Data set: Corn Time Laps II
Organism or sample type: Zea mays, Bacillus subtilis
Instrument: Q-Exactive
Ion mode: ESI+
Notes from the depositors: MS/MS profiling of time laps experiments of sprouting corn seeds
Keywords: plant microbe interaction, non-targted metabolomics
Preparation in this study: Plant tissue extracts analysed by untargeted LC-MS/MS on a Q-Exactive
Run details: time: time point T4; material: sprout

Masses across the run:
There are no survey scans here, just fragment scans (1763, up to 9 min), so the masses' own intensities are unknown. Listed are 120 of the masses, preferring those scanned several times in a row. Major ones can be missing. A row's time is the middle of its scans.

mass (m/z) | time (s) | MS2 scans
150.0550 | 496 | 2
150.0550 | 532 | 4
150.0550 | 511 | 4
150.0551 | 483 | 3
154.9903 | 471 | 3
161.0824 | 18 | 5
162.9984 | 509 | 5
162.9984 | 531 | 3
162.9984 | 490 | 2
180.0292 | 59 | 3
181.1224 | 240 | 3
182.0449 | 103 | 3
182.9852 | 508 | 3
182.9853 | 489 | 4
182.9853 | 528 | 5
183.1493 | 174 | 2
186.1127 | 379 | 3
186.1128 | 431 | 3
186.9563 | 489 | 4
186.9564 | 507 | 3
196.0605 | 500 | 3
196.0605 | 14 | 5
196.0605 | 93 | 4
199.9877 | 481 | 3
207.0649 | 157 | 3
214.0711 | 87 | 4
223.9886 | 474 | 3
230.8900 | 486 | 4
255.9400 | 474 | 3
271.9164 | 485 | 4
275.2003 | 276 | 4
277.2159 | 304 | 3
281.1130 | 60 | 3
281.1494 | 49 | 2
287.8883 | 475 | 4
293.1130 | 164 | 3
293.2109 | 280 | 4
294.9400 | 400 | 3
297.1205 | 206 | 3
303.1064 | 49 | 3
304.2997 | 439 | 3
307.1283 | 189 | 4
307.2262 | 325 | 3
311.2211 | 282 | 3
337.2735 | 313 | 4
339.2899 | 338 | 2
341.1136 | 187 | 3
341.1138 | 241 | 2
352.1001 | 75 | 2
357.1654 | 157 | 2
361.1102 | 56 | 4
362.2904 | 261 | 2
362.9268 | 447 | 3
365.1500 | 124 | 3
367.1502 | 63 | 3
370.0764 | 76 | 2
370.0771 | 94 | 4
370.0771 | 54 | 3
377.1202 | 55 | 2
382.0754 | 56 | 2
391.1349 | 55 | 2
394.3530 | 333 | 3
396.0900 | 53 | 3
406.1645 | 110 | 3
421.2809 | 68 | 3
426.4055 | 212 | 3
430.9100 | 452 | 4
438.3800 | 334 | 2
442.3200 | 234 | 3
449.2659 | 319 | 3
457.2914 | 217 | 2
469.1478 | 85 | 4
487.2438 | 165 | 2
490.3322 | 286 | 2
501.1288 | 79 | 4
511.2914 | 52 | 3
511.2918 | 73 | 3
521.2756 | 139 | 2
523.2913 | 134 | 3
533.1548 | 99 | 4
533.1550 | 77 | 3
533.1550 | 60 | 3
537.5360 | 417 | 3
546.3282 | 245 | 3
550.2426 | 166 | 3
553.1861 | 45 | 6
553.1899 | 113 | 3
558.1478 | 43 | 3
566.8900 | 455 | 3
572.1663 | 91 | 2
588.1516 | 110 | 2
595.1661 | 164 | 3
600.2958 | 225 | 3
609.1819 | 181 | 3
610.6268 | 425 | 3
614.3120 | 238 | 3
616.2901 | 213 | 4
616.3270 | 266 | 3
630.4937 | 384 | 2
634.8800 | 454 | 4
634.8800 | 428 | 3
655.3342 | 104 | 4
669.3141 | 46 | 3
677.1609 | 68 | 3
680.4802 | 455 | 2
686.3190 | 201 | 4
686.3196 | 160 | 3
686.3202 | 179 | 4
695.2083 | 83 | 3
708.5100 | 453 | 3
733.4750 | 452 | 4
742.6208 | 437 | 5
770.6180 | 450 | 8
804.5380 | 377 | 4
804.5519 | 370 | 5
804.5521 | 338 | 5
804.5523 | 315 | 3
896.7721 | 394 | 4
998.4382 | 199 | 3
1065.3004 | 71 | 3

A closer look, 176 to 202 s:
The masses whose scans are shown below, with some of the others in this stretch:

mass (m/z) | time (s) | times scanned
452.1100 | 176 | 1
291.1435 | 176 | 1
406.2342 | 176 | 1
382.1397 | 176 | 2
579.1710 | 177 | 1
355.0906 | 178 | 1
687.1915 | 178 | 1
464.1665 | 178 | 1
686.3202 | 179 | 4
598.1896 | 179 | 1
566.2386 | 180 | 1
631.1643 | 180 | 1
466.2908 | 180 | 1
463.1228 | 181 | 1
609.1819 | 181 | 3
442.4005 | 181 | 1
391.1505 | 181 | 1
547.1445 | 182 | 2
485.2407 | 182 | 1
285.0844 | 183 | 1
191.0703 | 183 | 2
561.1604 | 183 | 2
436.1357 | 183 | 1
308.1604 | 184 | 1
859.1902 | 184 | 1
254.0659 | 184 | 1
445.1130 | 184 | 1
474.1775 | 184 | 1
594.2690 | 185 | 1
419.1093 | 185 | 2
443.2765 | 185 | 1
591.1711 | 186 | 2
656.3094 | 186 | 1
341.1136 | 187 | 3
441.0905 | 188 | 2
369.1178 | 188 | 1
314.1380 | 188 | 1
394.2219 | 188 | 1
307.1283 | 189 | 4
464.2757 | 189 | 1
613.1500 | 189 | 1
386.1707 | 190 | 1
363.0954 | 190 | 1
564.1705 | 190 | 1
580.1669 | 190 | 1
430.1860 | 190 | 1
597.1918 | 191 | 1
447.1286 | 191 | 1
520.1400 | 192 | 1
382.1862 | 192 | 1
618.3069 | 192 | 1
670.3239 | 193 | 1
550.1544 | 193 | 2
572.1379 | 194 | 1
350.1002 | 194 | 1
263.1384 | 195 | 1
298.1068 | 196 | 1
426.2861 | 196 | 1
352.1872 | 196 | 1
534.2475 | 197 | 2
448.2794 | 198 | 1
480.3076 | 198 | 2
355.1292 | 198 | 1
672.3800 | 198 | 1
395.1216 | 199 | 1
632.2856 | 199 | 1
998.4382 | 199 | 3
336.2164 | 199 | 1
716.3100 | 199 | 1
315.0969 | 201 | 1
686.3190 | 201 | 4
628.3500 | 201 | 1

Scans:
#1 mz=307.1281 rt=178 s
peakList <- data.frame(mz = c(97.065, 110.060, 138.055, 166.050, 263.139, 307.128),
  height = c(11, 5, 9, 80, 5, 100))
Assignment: Tentative formulas, best first: C15H19N2O5+ 0.63. Top candidate: [M+H]+ of C15H18N2O5. Under C15H19N2O5+: peaks explained: 263.139 C14H19N2O3+, 166.050 C8H8NO3+, 138.055 C7H8NO2+, 110.060 C6H8NO+, 97.065 C6H9O+.

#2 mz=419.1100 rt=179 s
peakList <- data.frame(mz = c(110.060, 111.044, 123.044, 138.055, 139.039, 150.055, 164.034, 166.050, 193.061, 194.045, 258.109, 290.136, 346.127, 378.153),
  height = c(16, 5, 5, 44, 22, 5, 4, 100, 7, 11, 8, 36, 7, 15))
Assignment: Small ions: 139.039 C7H7O3+, 138.055 C7H8NO2+, 123.044 C7H7O2+, 111.044 C6H7O2+, 110.060 C6H8NO+. Tentative formulas, best first: C16H23N2O9S+ 0.09.

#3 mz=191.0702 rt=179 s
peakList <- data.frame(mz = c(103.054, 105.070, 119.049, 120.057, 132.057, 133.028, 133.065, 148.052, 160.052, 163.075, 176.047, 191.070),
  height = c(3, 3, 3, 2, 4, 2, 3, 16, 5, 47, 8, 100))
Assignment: 3,4-Dimethoxycinnamic acid, C11H12O4, [M+H-H2O]+, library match (level 2). SMILES COc1ccc(C=CC(=O)O)cc1OC. Compound class: Phenylpropanoids and polyketides > Cinnamic acids and derivatives.
Peaks:
103.054: C8H7+
105.070: C8H9+
119.049: C8H7O+
133.028: C8H5O2+
133.065: C9H9O+
148.052: C9H8O2+•
160.052: C10H8O2+•
163.075: C10H11O2+
176.047: C10H8O3+•
191.070: C11H11O3+ precursor

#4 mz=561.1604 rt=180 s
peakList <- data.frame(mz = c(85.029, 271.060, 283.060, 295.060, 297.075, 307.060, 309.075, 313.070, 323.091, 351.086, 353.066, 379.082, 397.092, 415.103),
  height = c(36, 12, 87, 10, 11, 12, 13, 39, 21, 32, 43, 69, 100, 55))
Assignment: [M+H]+ of C27H28O13; probably cassiaoccidentalin A, CC1OC(c2c(O)cc3oc(-c4ccc(O)cc4)cc(=O)c3c2O)C(OC2OC(C)C(O)C(O)C2O)C(=O)C1O or a near isomer. Estimated probability 0.85. Likely class: Flavonoids.
Peaks:
85.029: C4H5O2+
271.060: C15H11O5+
283.060: C16H11O5+
295.060: C17H11O5+
297.075: C17H13O5+
307.060: C18H11O5+
309.075: C18H13O5+
313.070: C17H13O6+
323.091: C19H15O5+
351.086: C20H15O6+
353.066: C19H13O7+
379.082: C21H15O7+
397.092: C21H17O8+
415.103: C21H19O9+

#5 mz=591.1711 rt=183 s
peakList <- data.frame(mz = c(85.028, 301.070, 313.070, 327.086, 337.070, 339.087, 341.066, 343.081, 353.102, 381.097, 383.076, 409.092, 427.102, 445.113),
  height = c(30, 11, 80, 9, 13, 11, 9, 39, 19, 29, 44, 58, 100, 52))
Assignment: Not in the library, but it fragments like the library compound (CC1OC(c2c(O)cc3oc(-c4ccc(O)cc4)cc(=O)c3c2O)C(OC2OC(C)C(O)C(O)C2O)C(O)C1=O) offset by +30.0106 = +CH2O. So [M+H]+ of C28H30O14. The formula is firmer than the structure.
Peaks:
85.028: C4H5O2+
301.070: C16H13O6+
313.070: C17H13O6+
327.086: C18H15O6+
337.070: C19H13O6+
339.087: C19H15O6+
341.066: C18H13O7+
343.081: C18H15O7+
353.102: C20H17O6+
381.097: C21H17O7+
383.076: C20H15O8+
409.092: C22H17O8+
427.102: C22H19O9+
445.113: C22H21O10+

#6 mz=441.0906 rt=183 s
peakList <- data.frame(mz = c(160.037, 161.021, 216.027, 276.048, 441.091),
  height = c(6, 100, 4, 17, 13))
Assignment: Tentative formulas, best first: C14H22N2O12P+ 0.21.

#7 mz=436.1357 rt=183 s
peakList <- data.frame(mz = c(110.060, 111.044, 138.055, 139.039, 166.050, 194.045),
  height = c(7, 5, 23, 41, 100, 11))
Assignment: Tentative formulas, best first: C19H22N3O9+ 0.62; C20H26N3O4S2+ 0.12. Top candidate: [M+H]+ of C19H21N3O9. Under C19H22N3O9+: fragments: 194.045 C9H8NO4+, 166.050 C8H8NO3+, 139.039 C7H7O3+, 138.055 C7H8NO2+, 111.044 C6H7O2+, 110.060 C6H8NO+.

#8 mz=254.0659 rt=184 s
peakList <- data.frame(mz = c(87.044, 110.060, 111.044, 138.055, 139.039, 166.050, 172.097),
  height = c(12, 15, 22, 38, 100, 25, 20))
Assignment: Ion formula probably C11H12NO6+. Estimated probability 0.58.
Peaks:
87.044: C4H7O2+
110.060: C6H8NO+
111.044: C6H7O2+
138.055: C7H8NO2+
139.039: C7H7O3+
166.050: C8H8NO3+

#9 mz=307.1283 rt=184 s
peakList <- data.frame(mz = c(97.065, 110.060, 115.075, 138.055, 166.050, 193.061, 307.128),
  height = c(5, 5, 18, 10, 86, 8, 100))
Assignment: Tentative formulas, best first: C15H19N2O5+ 0.79. Top candidate: [M+H]+ of C15H18N2O5. Under C15H19N2O5+: peaks explained: 193.061 C9H9N2O3+, 166.050 C8H8NO3+, 138.055 C7H8NO2+, 115.075 C6H11O2+, 110.060 C6H8NO+, 97.065 C6H9O+.

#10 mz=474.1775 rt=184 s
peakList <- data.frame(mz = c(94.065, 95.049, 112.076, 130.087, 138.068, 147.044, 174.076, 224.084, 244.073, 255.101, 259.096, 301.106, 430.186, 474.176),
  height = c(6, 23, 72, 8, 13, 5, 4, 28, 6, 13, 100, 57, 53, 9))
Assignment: Losses from the precursor: CO2 to 430.186. Small ions: 130.087 C6H12NO2+, 112.076 C6H10NO+, 95.049 C6H7O+, 94.065 C6H8N+. Tentative formulas, best first: C24H28NO9+ 0.35.

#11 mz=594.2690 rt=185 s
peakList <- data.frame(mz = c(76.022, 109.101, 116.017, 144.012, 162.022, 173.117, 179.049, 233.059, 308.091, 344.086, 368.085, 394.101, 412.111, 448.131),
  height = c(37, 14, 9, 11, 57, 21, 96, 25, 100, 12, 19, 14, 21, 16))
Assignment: C25H44N3O11S+; most likely C25H43N3O11S as [M+H]+. No structure assigned. Estimated probability 0.93. Likely class: Carboxylic acids and derivatives.
Peaks:
76.022: C2H6NS+
109.101: C8H13+
116.017: C4H6NOS+
144.012: C5H6NO2S+
162.022: C5H8NO3S+
173.117: C9H17O3+
344.086: C13H16N2O9+•

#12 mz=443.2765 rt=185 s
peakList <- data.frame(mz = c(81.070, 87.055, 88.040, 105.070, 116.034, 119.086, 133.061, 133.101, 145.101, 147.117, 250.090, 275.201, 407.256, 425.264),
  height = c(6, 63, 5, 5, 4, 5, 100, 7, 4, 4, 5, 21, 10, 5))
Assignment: Losses from the precursor: 2 H2O to 407.256. Small ions: 133.101 C10H13+, 105.070 C8H9+, 88.040 C3H6NO2+, 87.055 C3H7N2O+, 81.070 C6H9+. Tentative formulas, best first: C22H39N2O7+ 0.40.

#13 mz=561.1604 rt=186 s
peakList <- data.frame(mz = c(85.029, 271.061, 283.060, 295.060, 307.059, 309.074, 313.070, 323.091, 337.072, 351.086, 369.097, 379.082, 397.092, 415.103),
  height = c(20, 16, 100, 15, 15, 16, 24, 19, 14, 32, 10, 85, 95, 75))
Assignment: [M+H]+ of C27H28O13: cassiaoccidentalin A, CC1OC(c2c(O)cc3oc(-c4ccc(O)cc4)cc(=O)c3c2O)C(OC2OC(C)C(O)C(O)C2O)C(=O)C1O, or an isomer much like it. Estimated probability 0.90. Likely class: Flavonoids.
Peaks:
85.029: C4H5O2+
271.061: C15H11O5+
283.060: C16H11O5+
295.060: C17H11O5+
307.059: C18H11O5+
313.070: C17H13O6+
323.091: C19H15O5+
337.072: C19H13O6+
351.086: C20H15O6+
369.097: C20H17O7+
379.082: C21H15O7+
397.092: C21H17O8+
415.103: C21H19O9+
Chance of each structure for C27H28O13 [M+H]+:
cassiaoccidentalin A, CC1OC(c2c(O)cc3oc(-c4ccc(O)cc4)cc(=O)c3c2O)C(OC2OC(C)C(O)C(O)C2O)C(=O)C1O, p=0.16
CC1OC(c2c(O)cc(O)c3c(=O)cc(-c4ccc(O)cc4)oc23)C(OC2OC(C)C(O)C(O)C2O)C(=O)C1O, p=0.04
not listed, p=0.80

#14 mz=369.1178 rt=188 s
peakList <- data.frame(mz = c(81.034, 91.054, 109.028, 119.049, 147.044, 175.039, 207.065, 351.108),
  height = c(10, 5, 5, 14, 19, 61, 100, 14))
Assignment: Ion formula C17H21O9+; adduct and structure open. Estimated probability 1.00. Likely class: Cinnamic acids and derivatives.
Peaks:
81.034: C5H5O+
91.054: C7H7+
109.028: C6H5O2+
119.049: C8H7O+
147.044: C9H7O2+
175.039: C10H7O3+
207.065: C11H11O4+
351.108: C17H19O8+

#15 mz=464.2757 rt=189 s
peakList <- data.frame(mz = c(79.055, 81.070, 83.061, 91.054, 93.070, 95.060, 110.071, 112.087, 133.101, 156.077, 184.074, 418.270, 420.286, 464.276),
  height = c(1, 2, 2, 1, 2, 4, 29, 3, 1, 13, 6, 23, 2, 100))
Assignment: C24H38N3O6+; most likely C24H37N3O6 as [M+H]+. No structure assigned. Estimated probability 0.85. Likely class: Carboxylic acids and derivatives.
Peaks:
79.055: C6H7+
81.070: C6H9+
83.061: C4H7N2+
91.054: C7H7+
93.070: C7H9+
95.060: C5H7N2+
110.071: C5H8N3+
112.087: C5H10N3+
133.101: C10H13+
156.077: C6H10N3O2+
418.270: C23H36N3O4+
420.286: C23H38N3O4+
464.276: C24H38N3O6+ precursor

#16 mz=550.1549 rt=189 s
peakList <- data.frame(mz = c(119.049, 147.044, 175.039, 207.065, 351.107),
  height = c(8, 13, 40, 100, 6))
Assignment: Ion formula C25H28NO13+; adduct and structure open. Estimated probability 0.96.
Peaks:
119.049: C8H7O+
147.044: C9H7O2+
175.039: C10H7O3+
207.065: C11H11O4+
351.107: C17H19O8+

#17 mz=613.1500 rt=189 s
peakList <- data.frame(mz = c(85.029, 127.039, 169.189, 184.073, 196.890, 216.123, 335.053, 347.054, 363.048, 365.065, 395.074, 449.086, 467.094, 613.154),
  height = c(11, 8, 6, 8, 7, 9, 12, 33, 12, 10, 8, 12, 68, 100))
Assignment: [M+Na]+ of C28H30O14; a weak lead is 3'-O-Methylmaysin, COc1cc(-c2cc(=O)c3c(O)c(C4OC(C)C(=O)C(O)C4OC4OC(C)C(O)C(O)C4O)c(O)cc3o2)ccc1O or something close to it. Estimated probability 0.52. Likely class: Flavonoids.
Peaks:
85.029: C4H5O2+
127.039: C6H7O3+
335.053: C17H12NaO6+
363.048: C18H12NaO7+
395.074: C19H16NaO8+
449.086: C22H18NaO9+
467.094: C22H20NaO10+
613.154: C28H30NaO14+ precursor

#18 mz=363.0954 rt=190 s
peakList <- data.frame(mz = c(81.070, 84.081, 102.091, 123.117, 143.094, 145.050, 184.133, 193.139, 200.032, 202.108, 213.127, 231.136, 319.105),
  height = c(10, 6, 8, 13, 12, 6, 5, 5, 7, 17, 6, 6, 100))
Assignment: Losses from the precursor: CO2 to 319.105. Small ions: 123.117 C9H15+, 102.091 C5H12NO+, 84.081 C5H10N+, 81.070 C6H9+. Tentative formulas, best first: C13H20N2O8P+ 0.08.

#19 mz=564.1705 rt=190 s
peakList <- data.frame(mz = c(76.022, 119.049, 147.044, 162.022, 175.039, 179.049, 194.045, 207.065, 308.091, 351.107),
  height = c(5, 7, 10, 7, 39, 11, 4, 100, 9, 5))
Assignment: Ion formula C26H30NO13+; adduct and structure open. Estimated probability 1.00.
Peaks:
119.049: C8H7O+
147.044: C9H7O2+
175.039: C10H7O3+
179.049: C13H7O+
194.045: C9H8NO4+
207.065: C11H11O4+
308.091: C18H14NO4+
351.107: C17H19O8+

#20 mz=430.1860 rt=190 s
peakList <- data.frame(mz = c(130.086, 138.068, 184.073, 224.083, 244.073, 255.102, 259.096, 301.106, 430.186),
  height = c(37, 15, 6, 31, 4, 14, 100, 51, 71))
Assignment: Precursor ion composition C23H28NO7+; no structure assigned.
Peaks:
130.086: C6H12NO2+
138.068: C8H10O2+•
224.083: C15H12O2+•
255.102: C16H15O3+
259.096: C15H15O4+
301.106: C17H17O5+
430.186: C23H28NO7+ precursor

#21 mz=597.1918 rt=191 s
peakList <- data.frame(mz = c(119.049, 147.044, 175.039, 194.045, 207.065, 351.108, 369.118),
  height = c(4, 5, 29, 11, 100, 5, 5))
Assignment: C26H33N2O14+; most likely C26H29NO14 as [M+NH4]+. No structure assigned. Estimated probability 0.92.
Peaks:
119.049: C8H7O+
147.044: C9H7O2+
175.039: C10H7O3+
194.045: C9H8NO4+
207.065: C11H11O4+
351.108: C17H19O8+
369.118: C17H21O9+

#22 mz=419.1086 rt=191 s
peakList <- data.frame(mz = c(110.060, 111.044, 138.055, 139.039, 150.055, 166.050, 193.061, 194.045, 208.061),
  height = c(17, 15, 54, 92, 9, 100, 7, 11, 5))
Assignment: Tentative formulas, best first: C19H19N2O9+ 0.54. Top candidate: [M+H]+ of C19H18N2O9. Under C19H19N2O9+: fragments: 208.061 C10H10NO4+, 194.045 C9H8NO4+, 193.061 C9H9N2O3+, 166.050 C8H8NO3+, 150.055 C8H8NO2+, 139.039 C7H7O3+, 138.055 C7H8NO2+, 111.044 C6H7O2+, 110.060 C6H8NO+.

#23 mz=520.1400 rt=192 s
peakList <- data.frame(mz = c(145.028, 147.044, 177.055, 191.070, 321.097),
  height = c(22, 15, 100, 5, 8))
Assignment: Tentative formulas, best first: C22H27NNaO12+ 0.21; C26H27NNaO7S+ 0.09.

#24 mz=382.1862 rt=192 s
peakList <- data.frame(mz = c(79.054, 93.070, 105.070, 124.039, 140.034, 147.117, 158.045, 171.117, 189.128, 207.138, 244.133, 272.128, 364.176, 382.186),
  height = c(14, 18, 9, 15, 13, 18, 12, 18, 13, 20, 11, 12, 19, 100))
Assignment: Ion formula probably C19H28NO7+. Estimated probability 0.81.
Peaks:
79.054: C6H7+
93.070: C7H9+
105.070: C8H9+
124.039: C6H6NO2+
140.034: C6H6NO3+
147.117: C11H15+
158.045: C6H8NO4+
171.117: C13H15+
189.128: C13H17O+
207.138: C13H19O2+
244.133: C15H18NO2+
272.128: C16H18NO3+
364.176: C19H26NO6+
382.186: C19H28NO7+ precursor

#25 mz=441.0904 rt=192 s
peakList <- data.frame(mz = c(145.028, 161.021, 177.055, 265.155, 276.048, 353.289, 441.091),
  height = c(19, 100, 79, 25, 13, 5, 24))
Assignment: Tentative formulas, best first: C17H21N4O6S2+ 0.12.

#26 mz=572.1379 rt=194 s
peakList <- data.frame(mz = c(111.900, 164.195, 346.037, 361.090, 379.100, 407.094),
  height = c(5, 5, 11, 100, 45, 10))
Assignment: C25H27NNaO13+; most likely C25H27NO13 as [M+Na]+. No structure assigned. Estimated probability 0.85. Likely class: Cinnamic acids and derivatives. This ion alone may not settle the call.
Peaks:
346.037: C10H13NNaO11+
379.100: C16H20NaO9+
407.094: C17H20NaO10+

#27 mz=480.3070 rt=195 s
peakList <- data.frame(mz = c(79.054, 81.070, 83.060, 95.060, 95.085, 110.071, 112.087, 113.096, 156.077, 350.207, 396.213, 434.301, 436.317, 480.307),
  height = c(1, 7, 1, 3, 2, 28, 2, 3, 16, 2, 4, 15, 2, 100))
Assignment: Best formula C25H41N3O6 as [M+H]+; not identified further.
Peaks:
79.054: C6H7+
81.070: C6H9+
83.060: C4H7N2+
95.060: C5H7N2+
95.085: C7H11+
110.071: C5H8N3+
112.087: C5H10N3+
113.096: C7H13O+
156.077: C6H10N3O2+
350.207: C18H28N3O4+
396.213: C19H30N3O6+
434.301: C24H40N3O4+
436.317: C24H42N3O4+
480.307: C25H42N3O6+ precursor

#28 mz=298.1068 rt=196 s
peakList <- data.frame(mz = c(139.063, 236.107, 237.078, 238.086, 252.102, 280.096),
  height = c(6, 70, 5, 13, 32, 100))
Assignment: Ion formula probably C17H16NO4+. Estimated probability 0.57.
Peaks:
236.107: C16H14NO+
238.086: C15H12NO2+
252.102: C16H14NO2+
280.096: C17H14NO3+

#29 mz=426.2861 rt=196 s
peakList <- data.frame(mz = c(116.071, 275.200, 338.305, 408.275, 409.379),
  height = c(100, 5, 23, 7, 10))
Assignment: Ion formula probably C23H40NO6+. Estimated probability 0.70.
Peaks:
116.071: C5H10NO2+
275.200: C18H27O2+
338.305: C21H40NO2+
408.275: C23H38NO5+

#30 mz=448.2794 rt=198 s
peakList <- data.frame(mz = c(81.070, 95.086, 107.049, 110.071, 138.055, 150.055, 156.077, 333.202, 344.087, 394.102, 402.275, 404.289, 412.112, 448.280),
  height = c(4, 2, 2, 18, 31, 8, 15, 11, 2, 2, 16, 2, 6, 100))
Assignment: Losses from the precursor: CH2O2 to 402.275. Small ions: 156.077 C6H10N3O2+, 110.071 C5H8N3+, 107.049 C7H7O+, 95.086 C7H11+, 81.070 C6H9+. Tentative formulas, best first: C24H38N3O5+ 0.23.

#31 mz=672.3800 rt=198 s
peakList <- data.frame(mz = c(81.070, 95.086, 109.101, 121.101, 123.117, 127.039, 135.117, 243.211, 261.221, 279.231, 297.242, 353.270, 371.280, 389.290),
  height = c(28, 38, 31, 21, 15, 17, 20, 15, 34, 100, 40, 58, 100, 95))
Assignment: Tentative formulas, best first: C30H58NO15+ 0.80. Top candidate: [M+NH4]+ of C30H54O15. Under C30H58NO15+: fragment formulas: 389.290 C21H41O6+, 371.280 C21H39O5+, 353.270 C21H37O4+, 297.242 C18H33O3+, 279.231 C18H31O2+, 261.221 C18H29O+, 243.211 C18H27+, 135.117 C10H15+, 127.039 C6H7O3+, 123.117 C9H15+, 121.101 C9H13+, 109.101 C8H13+, 95.086 C7H11+, 81.070 C6H9+.

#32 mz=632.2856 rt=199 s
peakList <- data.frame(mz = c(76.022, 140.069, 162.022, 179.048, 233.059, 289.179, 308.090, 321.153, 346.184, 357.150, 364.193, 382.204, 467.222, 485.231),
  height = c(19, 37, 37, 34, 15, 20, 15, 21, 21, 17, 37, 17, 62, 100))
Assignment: Ion formula probably C28H46N3O11S+. Estimated probability 0.56.
Peaks:
76.022: C2H6NS+
162.022: C5H8NO3S+
289.179: C18H25O3+
321.153: C18H25O3S+
346.184: C20H28NO2S+
357.150: C12H25N2O10+
364.193: C20H30NO3S+
382.204: C20H32NO4S+
485.231: C23H37N2O7S+

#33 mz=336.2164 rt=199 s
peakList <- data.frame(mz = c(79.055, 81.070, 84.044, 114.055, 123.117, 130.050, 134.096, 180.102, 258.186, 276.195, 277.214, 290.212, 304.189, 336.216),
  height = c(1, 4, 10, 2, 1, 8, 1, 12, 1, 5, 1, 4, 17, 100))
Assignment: Ion formula C19H30NO4+; adduct and structure open. Estimated probability 0.99.
Peaks:
79.055: C6H7+
81.070: C6H9+
84.044: C4H6NO+
114.055: C5H8NO2+
123.117: C9H15+
130.050: C5H8NO3+
134.096: C9H12N+
180.102: C10H14NO2+
258.186: C17H24NO+
276.195: C17H26NO2+
290.212: C18H28NO2+
304.189: C18H26NO3+
336.216: C19H30NO4+ precursor
Chance of each structure for C19H29NO4 [M+H]+:
COC1CCC2CC3C4CC5OCOC5CC4CCN3CC2C1=O, p=0.18
not listed, p=0.82

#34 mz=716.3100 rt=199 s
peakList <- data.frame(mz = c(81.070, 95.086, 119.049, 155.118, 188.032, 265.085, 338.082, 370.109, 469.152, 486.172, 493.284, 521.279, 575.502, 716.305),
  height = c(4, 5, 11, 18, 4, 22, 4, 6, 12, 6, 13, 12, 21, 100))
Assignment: Small ions: 155.118 C8H15N2O+, 95.086 C7H11+, 81.070 C6H9+.

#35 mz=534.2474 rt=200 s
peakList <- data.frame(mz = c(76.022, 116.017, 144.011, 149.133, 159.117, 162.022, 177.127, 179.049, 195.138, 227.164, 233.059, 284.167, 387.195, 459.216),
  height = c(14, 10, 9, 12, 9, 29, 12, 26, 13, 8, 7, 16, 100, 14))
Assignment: C23H40N3O9S+; most likely C23H39N3O9S as [M+H]+. No structure assigned. Estimated probability 0.94. Likely class: Carboxylic acids and derivatives.
Peaks:
76.022: C2H6NS+
116.017: C4H6NOS+
144.011: C5H6NO2S+
149.133: C11H17+
159.117: C12H15+
162.022: C5H8NO3S+
177.127: C12H17O+
195.138: C12H19O2+
227.164: C13H23O3+
284.167: C15H26NO2S+
387.195: C18H31N2O5S+
459.216: C21H35N2O7S+

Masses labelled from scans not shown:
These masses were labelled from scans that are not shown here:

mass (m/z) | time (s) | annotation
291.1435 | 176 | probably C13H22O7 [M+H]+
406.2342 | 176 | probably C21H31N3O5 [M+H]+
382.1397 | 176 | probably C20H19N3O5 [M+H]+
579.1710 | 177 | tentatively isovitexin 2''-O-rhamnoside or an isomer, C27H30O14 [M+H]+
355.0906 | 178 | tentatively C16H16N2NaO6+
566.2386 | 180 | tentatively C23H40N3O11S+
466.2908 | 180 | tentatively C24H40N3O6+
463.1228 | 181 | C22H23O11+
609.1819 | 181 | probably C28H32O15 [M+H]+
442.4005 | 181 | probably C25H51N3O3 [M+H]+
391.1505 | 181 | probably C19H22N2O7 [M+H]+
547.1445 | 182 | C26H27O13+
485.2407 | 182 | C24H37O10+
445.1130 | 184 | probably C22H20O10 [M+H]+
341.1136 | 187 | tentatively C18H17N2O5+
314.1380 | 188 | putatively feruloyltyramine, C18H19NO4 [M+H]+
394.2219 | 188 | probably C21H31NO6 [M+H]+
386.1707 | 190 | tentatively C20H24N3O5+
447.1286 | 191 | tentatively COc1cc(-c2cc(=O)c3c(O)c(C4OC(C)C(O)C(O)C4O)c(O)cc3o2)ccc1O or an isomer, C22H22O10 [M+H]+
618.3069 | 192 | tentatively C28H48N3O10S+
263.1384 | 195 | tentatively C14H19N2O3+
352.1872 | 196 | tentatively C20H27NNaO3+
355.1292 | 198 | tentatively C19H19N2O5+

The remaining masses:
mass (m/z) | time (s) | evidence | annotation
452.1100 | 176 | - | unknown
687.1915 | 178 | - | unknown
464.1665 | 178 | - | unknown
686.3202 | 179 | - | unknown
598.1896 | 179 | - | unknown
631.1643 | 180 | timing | probably [M+Na]+ of the molecule that gives 609.1819 (C28H32O15)
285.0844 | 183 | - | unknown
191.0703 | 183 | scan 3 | putatively 3,4-Dimethoxycinnamic acid, C11H12O4 [M+H-H2O]+
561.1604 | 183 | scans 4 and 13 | likely cassiaoccidentalin A or an isomer, C27H28O13 [M+H]+
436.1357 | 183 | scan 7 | unknown
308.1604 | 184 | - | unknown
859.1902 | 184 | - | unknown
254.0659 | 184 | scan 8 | tentatively C11H12NO6+
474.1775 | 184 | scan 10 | unknown
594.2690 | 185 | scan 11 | probably C25H43N3O11S [M+H]+
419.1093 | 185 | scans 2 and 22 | unknown
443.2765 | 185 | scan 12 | unknown
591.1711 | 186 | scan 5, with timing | probably [M+H-H2O]+ of the molecule that gives 609.1819 (C28H32O15)
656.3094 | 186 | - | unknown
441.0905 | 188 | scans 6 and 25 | unknown
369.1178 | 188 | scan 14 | C17H21O9+
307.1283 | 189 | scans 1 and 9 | unknown
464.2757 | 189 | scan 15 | probably C24H37N3O6 [M+H]+
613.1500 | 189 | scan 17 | tentatively 3'-O-Methylmaysin or an isomer, C28H30O14 [M+Na]+
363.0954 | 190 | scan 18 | unknown
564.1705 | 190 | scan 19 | C26H30NO13+
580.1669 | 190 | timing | probably [M+H]+ of the molecule that gives 597.1918 (C26H29NO14)
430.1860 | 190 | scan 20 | C23H28NO7+
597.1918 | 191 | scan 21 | probably C26H29NO14 [M+NH4]+
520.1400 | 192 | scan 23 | unknown
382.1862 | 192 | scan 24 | tentatively C19H28NO7+
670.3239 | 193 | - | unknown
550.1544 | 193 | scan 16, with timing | probably [M+H]+ of the molecule that gives 572.1379 (C25H27NO13)
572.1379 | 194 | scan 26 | probably C25H27NO13 [M+Na]+
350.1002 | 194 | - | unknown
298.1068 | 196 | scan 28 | tentatively C17H16NO4+
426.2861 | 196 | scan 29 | tentatively C23H40NO6+
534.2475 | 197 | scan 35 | probably C23H39N3O9S [M+H]+
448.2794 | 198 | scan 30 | unknown
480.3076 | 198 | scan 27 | probably C25H41N3O6 [M+H]+
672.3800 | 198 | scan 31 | unknown
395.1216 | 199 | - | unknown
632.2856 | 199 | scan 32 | tentatively C28H46N3O11S+
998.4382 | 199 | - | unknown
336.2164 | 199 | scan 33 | C19H30NO4+
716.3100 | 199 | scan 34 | unknown
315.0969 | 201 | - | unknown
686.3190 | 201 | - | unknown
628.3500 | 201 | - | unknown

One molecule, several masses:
- At 181 s, 3 masses probably come from one molecule, C28H32O15: 609.1819 [M+H]+, 631.1643 [M+Na]+ and 591.1711 [M+H-H2O]+.
- At 191 s, 2 masses probably come from one molecule, C26H29NO14: 597.1918 [M+NH4]+ and 580.1669 [M+H]+.
- At 194 s, 2 masses probably come from one molecule, C25H27NO13: 572.1379 [M+Na]+ and 550.1544 [M+H]+.